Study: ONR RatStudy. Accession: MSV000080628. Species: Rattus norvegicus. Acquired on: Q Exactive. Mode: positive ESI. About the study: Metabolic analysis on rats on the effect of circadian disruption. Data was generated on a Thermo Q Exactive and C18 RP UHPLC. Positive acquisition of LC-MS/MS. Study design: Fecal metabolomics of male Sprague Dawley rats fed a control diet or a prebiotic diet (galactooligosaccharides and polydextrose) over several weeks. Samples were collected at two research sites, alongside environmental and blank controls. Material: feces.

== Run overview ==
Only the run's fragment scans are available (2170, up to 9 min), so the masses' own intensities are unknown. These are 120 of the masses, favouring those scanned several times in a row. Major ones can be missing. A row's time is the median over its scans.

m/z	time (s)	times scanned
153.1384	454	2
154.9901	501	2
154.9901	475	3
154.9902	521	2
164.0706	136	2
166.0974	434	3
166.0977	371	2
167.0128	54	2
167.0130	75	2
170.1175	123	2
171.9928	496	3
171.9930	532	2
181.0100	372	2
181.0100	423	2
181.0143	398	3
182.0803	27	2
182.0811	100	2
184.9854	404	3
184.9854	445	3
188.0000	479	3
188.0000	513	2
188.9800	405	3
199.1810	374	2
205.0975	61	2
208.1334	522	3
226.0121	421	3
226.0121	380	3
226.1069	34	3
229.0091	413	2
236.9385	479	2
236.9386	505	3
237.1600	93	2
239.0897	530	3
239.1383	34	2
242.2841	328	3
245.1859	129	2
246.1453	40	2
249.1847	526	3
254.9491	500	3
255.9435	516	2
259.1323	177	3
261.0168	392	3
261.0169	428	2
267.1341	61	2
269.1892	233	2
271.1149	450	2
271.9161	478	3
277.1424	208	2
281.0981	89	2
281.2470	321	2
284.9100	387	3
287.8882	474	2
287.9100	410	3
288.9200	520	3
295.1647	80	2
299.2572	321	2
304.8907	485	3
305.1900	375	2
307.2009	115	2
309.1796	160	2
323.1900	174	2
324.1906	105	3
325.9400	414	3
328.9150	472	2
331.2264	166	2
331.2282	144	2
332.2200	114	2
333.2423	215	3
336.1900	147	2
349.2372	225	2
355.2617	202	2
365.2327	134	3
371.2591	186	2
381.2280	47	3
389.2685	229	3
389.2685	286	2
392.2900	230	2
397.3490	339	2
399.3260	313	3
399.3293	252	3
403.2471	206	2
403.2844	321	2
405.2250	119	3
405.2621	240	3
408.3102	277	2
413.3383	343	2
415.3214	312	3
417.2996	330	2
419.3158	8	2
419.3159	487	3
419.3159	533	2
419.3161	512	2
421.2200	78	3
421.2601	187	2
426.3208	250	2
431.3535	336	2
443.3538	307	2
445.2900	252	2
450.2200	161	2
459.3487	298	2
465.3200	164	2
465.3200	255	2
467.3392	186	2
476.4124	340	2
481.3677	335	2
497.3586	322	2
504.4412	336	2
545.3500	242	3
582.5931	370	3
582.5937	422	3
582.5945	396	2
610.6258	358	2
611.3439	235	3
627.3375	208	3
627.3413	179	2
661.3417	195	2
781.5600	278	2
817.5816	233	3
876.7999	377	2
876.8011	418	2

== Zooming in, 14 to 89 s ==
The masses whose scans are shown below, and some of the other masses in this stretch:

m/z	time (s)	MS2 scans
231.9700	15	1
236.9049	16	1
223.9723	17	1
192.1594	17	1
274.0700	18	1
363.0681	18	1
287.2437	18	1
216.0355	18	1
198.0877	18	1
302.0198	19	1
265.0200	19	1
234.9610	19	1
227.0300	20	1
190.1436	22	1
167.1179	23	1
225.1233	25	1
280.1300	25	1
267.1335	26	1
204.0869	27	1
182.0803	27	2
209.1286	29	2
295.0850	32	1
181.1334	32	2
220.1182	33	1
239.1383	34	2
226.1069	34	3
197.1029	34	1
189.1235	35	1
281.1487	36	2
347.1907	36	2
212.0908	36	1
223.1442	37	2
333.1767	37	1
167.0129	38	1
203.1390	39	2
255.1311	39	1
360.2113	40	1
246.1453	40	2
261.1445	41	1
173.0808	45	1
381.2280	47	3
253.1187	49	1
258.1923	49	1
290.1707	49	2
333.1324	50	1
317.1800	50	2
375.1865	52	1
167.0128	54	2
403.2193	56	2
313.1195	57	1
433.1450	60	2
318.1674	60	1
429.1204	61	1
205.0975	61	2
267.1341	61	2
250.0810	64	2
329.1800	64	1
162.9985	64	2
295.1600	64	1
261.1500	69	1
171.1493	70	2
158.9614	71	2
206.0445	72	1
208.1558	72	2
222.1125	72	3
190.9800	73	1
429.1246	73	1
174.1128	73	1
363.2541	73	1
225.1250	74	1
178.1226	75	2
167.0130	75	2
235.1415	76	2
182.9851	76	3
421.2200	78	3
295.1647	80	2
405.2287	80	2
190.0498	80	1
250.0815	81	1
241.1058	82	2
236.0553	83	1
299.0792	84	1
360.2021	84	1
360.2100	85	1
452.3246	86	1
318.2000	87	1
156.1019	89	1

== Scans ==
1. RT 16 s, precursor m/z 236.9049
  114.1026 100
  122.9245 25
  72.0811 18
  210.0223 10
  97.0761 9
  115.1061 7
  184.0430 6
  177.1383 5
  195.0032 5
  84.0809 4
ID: Likely inorganic or metal-containing ion. This scan alone may not settle the call. Confidence 0.56.

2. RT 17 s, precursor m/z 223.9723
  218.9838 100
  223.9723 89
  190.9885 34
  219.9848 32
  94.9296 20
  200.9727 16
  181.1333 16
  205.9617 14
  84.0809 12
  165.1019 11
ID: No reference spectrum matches. No formula scored well. Neutral losses: H2O to 205.9617, C5H7NO3 to 94.9296.

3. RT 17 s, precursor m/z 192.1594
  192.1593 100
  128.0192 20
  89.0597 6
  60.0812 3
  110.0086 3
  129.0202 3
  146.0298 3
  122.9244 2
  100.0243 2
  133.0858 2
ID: Ion formula probably C9H22NO3+.

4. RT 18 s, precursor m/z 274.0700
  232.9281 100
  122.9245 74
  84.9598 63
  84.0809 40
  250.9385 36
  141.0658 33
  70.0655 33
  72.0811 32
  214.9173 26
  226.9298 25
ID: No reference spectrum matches. No formula scored well. Small ions: 84.0809 C5H10N+, 72.0811 C4H10N+, 70.0655 C4H8N+.

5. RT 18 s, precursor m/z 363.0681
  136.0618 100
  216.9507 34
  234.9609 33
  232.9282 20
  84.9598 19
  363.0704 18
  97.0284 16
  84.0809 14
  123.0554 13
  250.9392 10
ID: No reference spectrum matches. Tentative formulas, best first: C9H17N4NaO8P+ 0.28. Small ions: 84.0809 C5H10N+.

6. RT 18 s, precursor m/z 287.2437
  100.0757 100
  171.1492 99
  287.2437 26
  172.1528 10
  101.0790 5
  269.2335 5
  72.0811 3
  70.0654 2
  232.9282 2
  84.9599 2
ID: [M+H]+ of C14H30N4O2, probably N1,N12-Diacetylspermine, CC(=O)NCCCNCCCCNCCCNC(C)=O. Confidence 0.73.
Peak formulas, by exact mass: 100.0757 C5H10NO+ (*CCCNC(C)=O); 171.1492 C9H19N2O+ (*CCCCNCCCNC(C)=O); 269.2335 C14H29N4O+; 287.2437 C14H31N4O2+ (precursor)
Ranked candidates for C14H30N4O2 [M+H]+: N1,N12-Diacetylspermine, CC(=O)NCCCNCCCCNCCCNC(C)=O: 0.73; something else: 0.27

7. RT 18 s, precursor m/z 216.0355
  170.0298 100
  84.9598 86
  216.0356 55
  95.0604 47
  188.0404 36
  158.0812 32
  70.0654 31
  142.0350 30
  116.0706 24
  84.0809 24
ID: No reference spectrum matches. No formula scored well. Neutral losses: CO to 188.0404, CH2O2 to 170.0298, C2H2O3 to 142.0350.

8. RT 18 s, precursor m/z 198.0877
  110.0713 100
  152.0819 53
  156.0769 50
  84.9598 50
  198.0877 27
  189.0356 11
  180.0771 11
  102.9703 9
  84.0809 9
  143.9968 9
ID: Tentatively N-Acetylhistidine, CC(=O)NC(Cc1cnc[nH]1)C(=O)O (C8H11N3O3, [M+H]+). Confidence 0.54.
Peak formulas, by exact mass: 84.0809 C5H10N+; 110.0713 C5H8N3+; 152.0819 C7H10N3O+; 156.0769 C6H10N3O2+; 180.0771 C8H10N3O2+; 198.0877 C8H12N3O3+ (precursor)
Ranked candidates for C8H11N3O3 [M+H]+: N-Acetylhistidine, CC(=O)NC(Cc1cnc[nH]1)C(=O)O: 0.54; something else: 0.46

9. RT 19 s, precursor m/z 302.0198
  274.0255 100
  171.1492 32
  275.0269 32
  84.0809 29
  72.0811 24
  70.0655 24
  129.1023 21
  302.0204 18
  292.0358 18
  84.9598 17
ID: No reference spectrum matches. No formula scored well. Neutral losses: CO to 274.0255. Small ions: 84.0809 C5H10N+, 72.0811 C4H10N+, 70.0655 C4H8N+.

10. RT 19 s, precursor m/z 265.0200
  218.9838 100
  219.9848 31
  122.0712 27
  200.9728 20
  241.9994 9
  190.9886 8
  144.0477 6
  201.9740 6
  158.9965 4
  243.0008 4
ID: Likely inorganic or metal-containing ion. This scan alone may not settle the call. Confidence 0.77.

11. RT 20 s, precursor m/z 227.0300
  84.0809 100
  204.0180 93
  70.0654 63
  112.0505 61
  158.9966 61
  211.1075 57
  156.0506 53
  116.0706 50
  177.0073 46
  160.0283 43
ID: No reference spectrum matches. No formula scored well.

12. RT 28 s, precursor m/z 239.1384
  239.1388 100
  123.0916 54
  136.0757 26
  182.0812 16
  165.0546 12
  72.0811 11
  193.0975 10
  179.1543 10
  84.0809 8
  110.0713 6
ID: Composition C12H19N2O3+; not identified further. Confidence 0.94.
Peak formulas, by exact mass: 72.0811 C4H10N+; 84.0809 C5H10N+; 123.0916 C7H11N2+; 136.0757 C8H10NO+; 165.0546 C9H9O3+; 182.0812 C9H12NO3+; 193.0975 C10H13N2O2+; 239.1388 C12H19N2O3+ (precursor)

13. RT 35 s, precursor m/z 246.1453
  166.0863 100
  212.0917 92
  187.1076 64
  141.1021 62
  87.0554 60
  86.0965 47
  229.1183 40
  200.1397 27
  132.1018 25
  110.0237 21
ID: Composition C10H20N3O4+; not identified further. Confidence 1.00.
Peak formulas, by exact mass: 86.0965 C5H12N+; 87.0554 C3H7N2O+; 110.0237 C5H4NO2+; 132.1018 C6H14NO2+; 141.1021 C7H13N2O+; 166.0863 C9H12NO2+; 187.1076 C8H15N2O3+; 200.1397 C9H18N3O2+; 229.1183 C10H17N2O4+

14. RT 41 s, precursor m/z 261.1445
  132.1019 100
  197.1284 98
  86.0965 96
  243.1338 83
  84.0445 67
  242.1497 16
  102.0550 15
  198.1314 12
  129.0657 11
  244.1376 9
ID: Ion C11H21N2O5+, likely [M+H]+ of C11H20N2O5; structure open. Confidence 0.98.
Peak formulas, by exact mass: 84.0445 C4H6NO+; 86.0965 C5H12N+; 102.0550 C4H8NO2+; 129.0657 C5H9N2O2+; 132.1019 C6H14NO2+; 197.1284 C10H17N2O2+; 243.1338 C11H19N2O4+
Ranked candidates for C11H20N2O5 [M+H]+: glutamylisoleucine, CCC(C)C(NC(=O)C(N)CCC(=O)O)C(=O)O: 0.43; Glu-Leu, CC(C)CC(NC(=O)C(N)CCC(=O)O)C(=O)O: 0.03; gamma-Glu-Ile, CCC(C)C(NC(=O)CCC(N)C(=O)O)C(=O)O: 0.03; something else: 0.51

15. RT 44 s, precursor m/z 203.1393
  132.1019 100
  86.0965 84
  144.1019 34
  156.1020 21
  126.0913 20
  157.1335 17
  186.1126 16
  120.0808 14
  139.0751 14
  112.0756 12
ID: Ion C9H19N2O3+, likely [M+H]+ of C9H18N2O3; structure open. Confidence 0.99.
Peak formulas, by exact mass: 86.0965 C5H12N+; 112.0756 C6H10NO+; 120.0808 C8H10N+; 126.0913 C7H12NO+; 132.1019 C6H14NO2+; 139.0751 C8H11O2+; 144.1019 C7H14NO2+; 156.1020 C8H14NO2+; 157.1335 C8H17N2O+; 186.1126 C9H16NO3+
Ranked candidates for C9H18N2O3 [M+H]+: Ala-Ile, CCC(C)C(NC(=O)C(C)N)C(=O)O: 0.18; Ala-Leu, CC(C)CC(NC(=O)C(C)N)C(=O)O: 0.14; 2-(3-aminopropanoylamino)-3-methylpentanoic acid, CCC(C)C(NC(=O)CCN)C(=O)O: 0.11; H-Beta-Ala-Leu-OH, CC(C)CC(NC(=O)CCN)C(=O)O: 0.03; something else: 0.54

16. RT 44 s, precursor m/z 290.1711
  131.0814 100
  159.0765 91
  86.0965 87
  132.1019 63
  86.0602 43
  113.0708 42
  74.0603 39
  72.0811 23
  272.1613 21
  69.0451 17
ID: Ion C12H24N3O5+, likely [M+H]+ of C12H23N3O5; structure open. Confidence 0.98.
Peak formulas, by exact mass: 69.0451 C3H5N2+; 72.0811 C4H10N+; 74.0603 C3H8NO+; 86.0602 C4H8NO+; 86.0965 C5H12N+; 113.0708 C5H9N2O+; 131.0814 C5H11N2O2+; 132.1019 C6H14NO2+; 159.0765 C6H11N2O3+; 272.1613 C12H22N3O4+
Ranked candidates for C12H23N3O5 [M+H]+: Gly-Thr-Leu, CC(C)CC(NC(=O)C(NC(=O)CN)C(C)O)C(=O)O: 0.15; Gly-Thr-Ile, CCC(C)C(NC(=O)C(NC(=O)CN)C(C)O)C(=O)O: 0.03; something else: 0.82

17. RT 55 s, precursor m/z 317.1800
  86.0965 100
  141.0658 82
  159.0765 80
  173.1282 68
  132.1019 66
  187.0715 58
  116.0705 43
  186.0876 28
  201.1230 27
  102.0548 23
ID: Ion C13H25N4O5+, likely [M+H]+ of C13H24N4O5; structure open. Confidence 0.98.
Peak formulas, by exact mass: 86.0965 C5H12N+; 102.0548 C4H8NO2+; 116.0705 C5H10NO2+; 132.1019 C6H14NO2+; 141.0658 C6H9N2O2+; 159.0765 C6H11N2O3+; 173.1282 C8H17N2O2+; 186.0876 C7H12N3O3+; 187.0715 C7H11N2O4+; 201.1230 C9H17N2O3+
Ranked candidates for C13H24N4O5 [M+H]+: Gln-Gly-Leu, CC(C)CC(NC(=O)CNC(=O)C(N)CCC(N)=O)C(=O)O: 0.05; Gln-Gly-Ile, CCC(C)C(NC(=O)CNC(=O)C(N)CCC(N)=O)C(=O)O: 0.05; something else: 0.90

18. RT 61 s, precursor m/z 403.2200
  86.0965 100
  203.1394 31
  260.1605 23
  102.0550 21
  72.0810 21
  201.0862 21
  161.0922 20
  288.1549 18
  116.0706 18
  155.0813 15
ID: Ion C17H31N4O7+, likely [M+H]+ of C17H30N4O7; structure open. Confidence 0.93.
Peak formulas, by exact mass: 72.0810 C4H10N+; 86.0965 C5H12N+; 102.0550 C4H8NO2+; 116.0706 C5H10NO2+; 155.0813 C7H11N2O2+; 161.0922 C6H13N2O3+; 201.0862 C8H13N2O4+; 203.1394 C9H19N2O3+; 260.1605 C11H22N3O4+; 288.1549 C12H22N3O5+

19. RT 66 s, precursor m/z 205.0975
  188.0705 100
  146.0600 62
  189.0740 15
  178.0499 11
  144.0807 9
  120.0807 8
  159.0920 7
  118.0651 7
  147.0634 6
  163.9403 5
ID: Tryptophan, C11H12N2O2, [M+H]+, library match (level 2). SMILES NC(Cc1c[nH]c2ccccc12)C(=O)O Could also be O=C(O)CNCc1c[nH]c2ccccc12.
Peak formulas, by exact mass: 118.0651 C8H8N+; 144.0807 C10H10N+; 146.0600 C9H8NO+; 159.0920 C10H11N2+; 188.0705 C11H10NO2+

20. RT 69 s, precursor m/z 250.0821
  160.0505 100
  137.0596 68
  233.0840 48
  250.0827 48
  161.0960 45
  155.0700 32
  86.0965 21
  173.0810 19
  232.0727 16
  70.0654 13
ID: Ion formula probably C11H12N3O4+. Confidence 0.53.
Peak formulas, by exact mass: 70.0654 C4H8N+; 137.0596 C8H9O2+; 155.0700 C8H11O3+; 160.0505 C8H6N3O+; 161.0960 C9H11N3+•; 232.0727 C11H10N3O3+; 250.0827 C11H12N3O4+ (precursor)

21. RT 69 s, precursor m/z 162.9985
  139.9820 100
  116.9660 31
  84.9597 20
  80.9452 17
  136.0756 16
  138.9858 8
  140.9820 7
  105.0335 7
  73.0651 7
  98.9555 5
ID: Likely inorganic or metal-containing ion. Confidence 0.80.

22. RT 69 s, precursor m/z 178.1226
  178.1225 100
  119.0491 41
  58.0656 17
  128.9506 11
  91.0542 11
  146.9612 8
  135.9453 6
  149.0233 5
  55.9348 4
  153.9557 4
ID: [M]+ of C11H16NO; a weak lead is trimethyl(phenacyl)azanium, C[N+](C)(C)CC(=O)c1ccccc1 or something close to it. Confidence 0.51.
Peak formulas, by exact mass: 58.0656 C3H8N+; 91.0542 C7H7+; 119.0491 C8H7O+; 178.1225 C11H16NO+ (precursor)
Ranked candidates for C11H16NO [M]+: trimethyl(phenacyl)azanium, C[N+](C)(C)CC(=O)c1ccccc1: 0.36; something else: 0.64

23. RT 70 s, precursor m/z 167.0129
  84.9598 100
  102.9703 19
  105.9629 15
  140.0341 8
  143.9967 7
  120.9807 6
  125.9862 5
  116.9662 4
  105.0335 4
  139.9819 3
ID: Likely inorganic or metal-containing ion. Confidence 0.80.

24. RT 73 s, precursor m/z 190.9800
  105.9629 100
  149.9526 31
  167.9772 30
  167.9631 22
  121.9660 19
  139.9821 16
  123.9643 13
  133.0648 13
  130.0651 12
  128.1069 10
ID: Likely inorganic or metal-containing ion. Confidence 0.80.

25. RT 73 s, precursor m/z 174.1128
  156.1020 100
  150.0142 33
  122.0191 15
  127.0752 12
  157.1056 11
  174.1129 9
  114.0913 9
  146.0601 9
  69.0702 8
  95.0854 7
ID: Ion C8H16NO3+, likely [M+H]+ of C8H15NO3; structure open. Confidence 0.82.
Peak formulas, by exact mass: 69.0702 C5H9+; 95.0854 C7H11+; 114.0913 C6H12NO+; 127.0752 C7H11O2+; 156.1020 C8H14NO2+; 174.1129 C8H16NO3+ (precursor)

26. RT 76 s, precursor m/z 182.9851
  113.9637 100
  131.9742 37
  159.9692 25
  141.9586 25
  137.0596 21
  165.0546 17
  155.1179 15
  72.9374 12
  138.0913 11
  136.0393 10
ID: Likely inorganic or metal-containing ion. This scan alone may not settle the call. Confidence 0.78.

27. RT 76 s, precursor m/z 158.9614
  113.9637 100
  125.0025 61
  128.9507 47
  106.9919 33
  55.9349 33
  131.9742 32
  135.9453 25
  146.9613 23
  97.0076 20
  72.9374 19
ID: Likely salt cluster ion. Confidence 0.80.

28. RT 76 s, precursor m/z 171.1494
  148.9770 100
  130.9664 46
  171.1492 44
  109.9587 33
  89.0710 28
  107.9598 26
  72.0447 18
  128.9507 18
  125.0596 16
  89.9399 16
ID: Ion formula probably C9H19N2O+. Much of the strong signal is not assigned to this ion.

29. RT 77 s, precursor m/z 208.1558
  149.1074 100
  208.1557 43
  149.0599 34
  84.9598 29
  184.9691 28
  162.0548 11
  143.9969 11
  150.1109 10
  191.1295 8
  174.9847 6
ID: Ion formula probably C10H18N5+. This spectrum alone may not be enough to confirm it.

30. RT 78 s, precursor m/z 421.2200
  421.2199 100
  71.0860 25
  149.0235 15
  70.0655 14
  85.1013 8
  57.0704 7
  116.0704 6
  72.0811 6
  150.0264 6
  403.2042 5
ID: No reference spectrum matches. No formula scored well. Small ions: 116.0704 C5H10NO2+, 85.1013 C6H13+, 72.0811 C4H10N+, 71.0860 C5H11+, 70.0655 C4H8N+, 57.0704 C4H9+.

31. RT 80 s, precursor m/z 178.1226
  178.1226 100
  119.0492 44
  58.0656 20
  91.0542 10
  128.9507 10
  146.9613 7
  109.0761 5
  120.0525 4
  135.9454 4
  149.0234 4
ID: [M]+ of C11H16NO; a weak lead is trimethyl(phenacyl)azanium, C[N+](C)(C)CC(=O)c1ccccc1 or something close to it. Confidence 0.51.
Peak formulas, by exact mass: 58.0656 C3H8N+; 91.0542 C7H7+; 119.0492 C8H7O+; 178.1226 C11H16NO+ (precursor)
Ranked candidates for C11H16NO [M]+: trimethyl(phenacyl)azanium, C[N+](C)(C)CC(=O)c1ccccc1: 0.36; something else: 0.64

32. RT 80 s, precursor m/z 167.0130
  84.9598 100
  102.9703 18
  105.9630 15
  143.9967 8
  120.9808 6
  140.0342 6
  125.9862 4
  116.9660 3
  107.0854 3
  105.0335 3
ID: Likely inorganic or metal-containing ion. Confidence 0.80.

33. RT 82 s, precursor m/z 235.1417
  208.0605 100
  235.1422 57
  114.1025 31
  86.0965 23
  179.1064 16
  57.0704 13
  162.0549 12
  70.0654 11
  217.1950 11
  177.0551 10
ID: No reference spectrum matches. No formula scored well. Small ions: 86.0965 C5H12N+, 70.0654 C4H8N+, 57.0704 C4H9+.

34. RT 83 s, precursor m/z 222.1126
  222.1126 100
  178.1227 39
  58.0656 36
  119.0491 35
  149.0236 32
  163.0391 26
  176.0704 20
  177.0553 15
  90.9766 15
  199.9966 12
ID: Ion C12H16NO3+, likely [M+H]+ of C12H15NO3; structure open. Confidence 0.89.
Peak formulas, by exact mass: 58.0656 C3H8N+; 119.0491 C8H7O+; 149.0236 C8H5O3+; 163.0391 C9H7O3+; 176.0704 C10H10NO2+; 177.0553 C10H9O3+; 178.1227 C11H16NO+; 222.1126 C12H16NO3+ (precursor)

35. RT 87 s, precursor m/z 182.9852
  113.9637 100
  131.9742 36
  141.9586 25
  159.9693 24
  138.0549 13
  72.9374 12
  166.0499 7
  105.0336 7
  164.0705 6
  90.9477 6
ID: Likely inorganic or metal-containing ion. Confidence 0.80.

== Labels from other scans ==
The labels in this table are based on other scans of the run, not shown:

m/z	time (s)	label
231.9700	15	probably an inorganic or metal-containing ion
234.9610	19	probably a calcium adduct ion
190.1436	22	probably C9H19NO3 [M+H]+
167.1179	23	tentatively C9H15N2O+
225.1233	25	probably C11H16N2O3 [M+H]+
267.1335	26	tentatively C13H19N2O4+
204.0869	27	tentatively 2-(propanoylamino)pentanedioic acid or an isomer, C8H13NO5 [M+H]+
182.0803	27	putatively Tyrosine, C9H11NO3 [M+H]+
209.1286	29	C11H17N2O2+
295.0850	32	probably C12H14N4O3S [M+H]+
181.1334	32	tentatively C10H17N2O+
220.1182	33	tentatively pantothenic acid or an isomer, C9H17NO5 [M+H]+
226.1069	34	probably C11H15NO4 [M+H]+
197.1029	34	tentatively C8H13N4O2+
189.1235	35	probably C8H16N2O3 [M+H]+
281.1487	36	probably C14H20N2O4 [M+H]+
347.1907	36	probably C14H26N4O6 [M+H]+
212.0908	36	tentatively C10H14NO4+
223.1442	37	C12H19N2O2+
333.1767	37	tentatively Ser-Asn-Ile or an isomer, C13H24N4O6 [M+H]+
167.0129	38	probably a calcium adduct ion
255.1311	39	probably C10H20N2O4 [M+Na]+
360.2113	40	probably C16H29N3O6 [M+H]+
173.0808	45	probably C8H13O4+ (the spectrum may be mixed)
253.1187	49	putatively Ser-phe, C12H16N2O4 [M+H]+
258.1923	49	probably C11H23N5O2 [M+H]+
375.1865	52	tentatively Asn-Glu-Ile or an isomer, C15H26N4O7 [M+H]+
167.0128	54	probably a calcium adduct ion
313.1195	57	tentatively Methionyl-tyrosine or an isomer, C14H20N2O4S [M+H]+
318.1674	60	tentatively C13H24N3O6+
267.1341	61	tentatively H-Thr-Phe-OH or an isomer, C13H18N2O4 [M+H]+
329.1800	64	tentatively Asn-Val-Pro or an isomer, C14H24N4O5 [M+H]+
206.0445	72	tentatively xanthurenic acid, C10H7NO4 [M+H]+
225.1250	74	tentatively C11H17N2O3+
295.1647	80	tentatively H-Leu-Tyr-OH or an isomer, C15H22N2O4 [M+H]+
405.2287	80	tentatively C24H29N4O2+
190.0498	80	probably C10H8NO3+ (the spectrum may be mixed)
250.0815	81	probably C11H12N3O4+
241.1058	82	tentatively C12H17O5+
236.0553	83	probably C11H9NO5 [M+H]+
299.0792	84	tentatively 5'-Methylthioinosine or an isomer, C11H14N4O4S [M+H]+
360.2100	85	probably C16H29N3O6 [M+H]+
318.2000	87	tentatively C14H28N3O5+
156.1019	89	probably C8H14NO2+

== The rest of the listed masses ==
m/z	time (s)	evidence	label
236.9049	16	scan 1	probably an inorganic or metal-containing ion
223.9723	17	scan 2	not assigned
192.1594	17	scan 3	tentatively C9H22NO3+
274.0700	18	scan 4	not assigned
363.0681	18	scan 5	not assigned
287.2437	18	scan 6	likely N1,N12-Diacetylspermine, C14H30N4O2 [M+H]+
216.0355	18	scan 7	not assigned
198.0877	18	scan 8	tentatively N-Acetylhistidine, C8H11N3O3 [M+H]+
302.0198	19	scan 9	not assigned
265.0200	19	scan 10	probably an inorganic or metal-containing ion
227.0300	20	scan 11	not assigned
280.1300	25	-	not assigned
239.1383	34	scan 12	C12H19N2O3+
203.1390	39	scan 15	probably C9H18N2O3 [M+H]+
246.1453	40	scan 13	C10H20N3O4+
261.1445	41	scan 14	probably C11H20N2O5 [M+H]+
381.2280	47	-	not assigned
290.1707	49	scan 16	probably C12H23N3O5 [M+H]+
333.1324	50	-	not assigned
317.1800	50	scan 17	probably C13H24N4O5 [M+H]+
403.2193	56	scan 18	probably C17H30N4O7 [M+H]+
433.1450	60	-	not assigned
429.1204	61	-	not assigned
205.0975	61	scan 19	putatively Tryptophan or an isomer, C11H12N2O2 [M+H]+
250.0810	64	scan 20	tentatively C11H12N3O4+
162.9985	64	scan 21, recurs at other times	probably an inorganic or metal-containing ion (perhaps background, or a peak's tail)
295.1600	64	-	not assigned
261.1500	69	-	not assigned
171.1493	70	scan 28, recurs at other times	tentatively C9H19N2O+ (the spectrum may be mixed) (perhaps background, or a peak's tail)
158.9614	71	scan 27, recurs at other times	probably a salt cluster ion (perhaps background, or a peak's tail)
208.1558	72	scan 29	tentatively C10H18N5+
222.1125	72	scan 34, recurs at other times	probably C12H15NO3 [M+H]+ (perhaps background, or a peak's tail)
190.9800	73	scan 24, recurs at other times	probably an inorganic or metal-containing ion (perhaps background, or a peak's tail)
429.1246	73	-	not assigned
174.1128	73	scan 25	probably C8H15NO3 [M+H]+
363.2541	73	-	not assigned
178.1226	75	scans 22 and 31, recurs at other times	tentatively trimethyl(phenacyl)azanium or an isomer, C11H16NO [M]+ (perhaps background, or a peak's tail)
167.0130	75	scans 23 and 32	probably an inorganic or metal-containing ion
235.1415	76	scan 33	not assigned
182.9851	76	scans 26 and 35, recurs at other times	probably an inorganic or metal-containing ion (perhaps background, or a peak's tail)
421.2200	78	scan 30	not assigned
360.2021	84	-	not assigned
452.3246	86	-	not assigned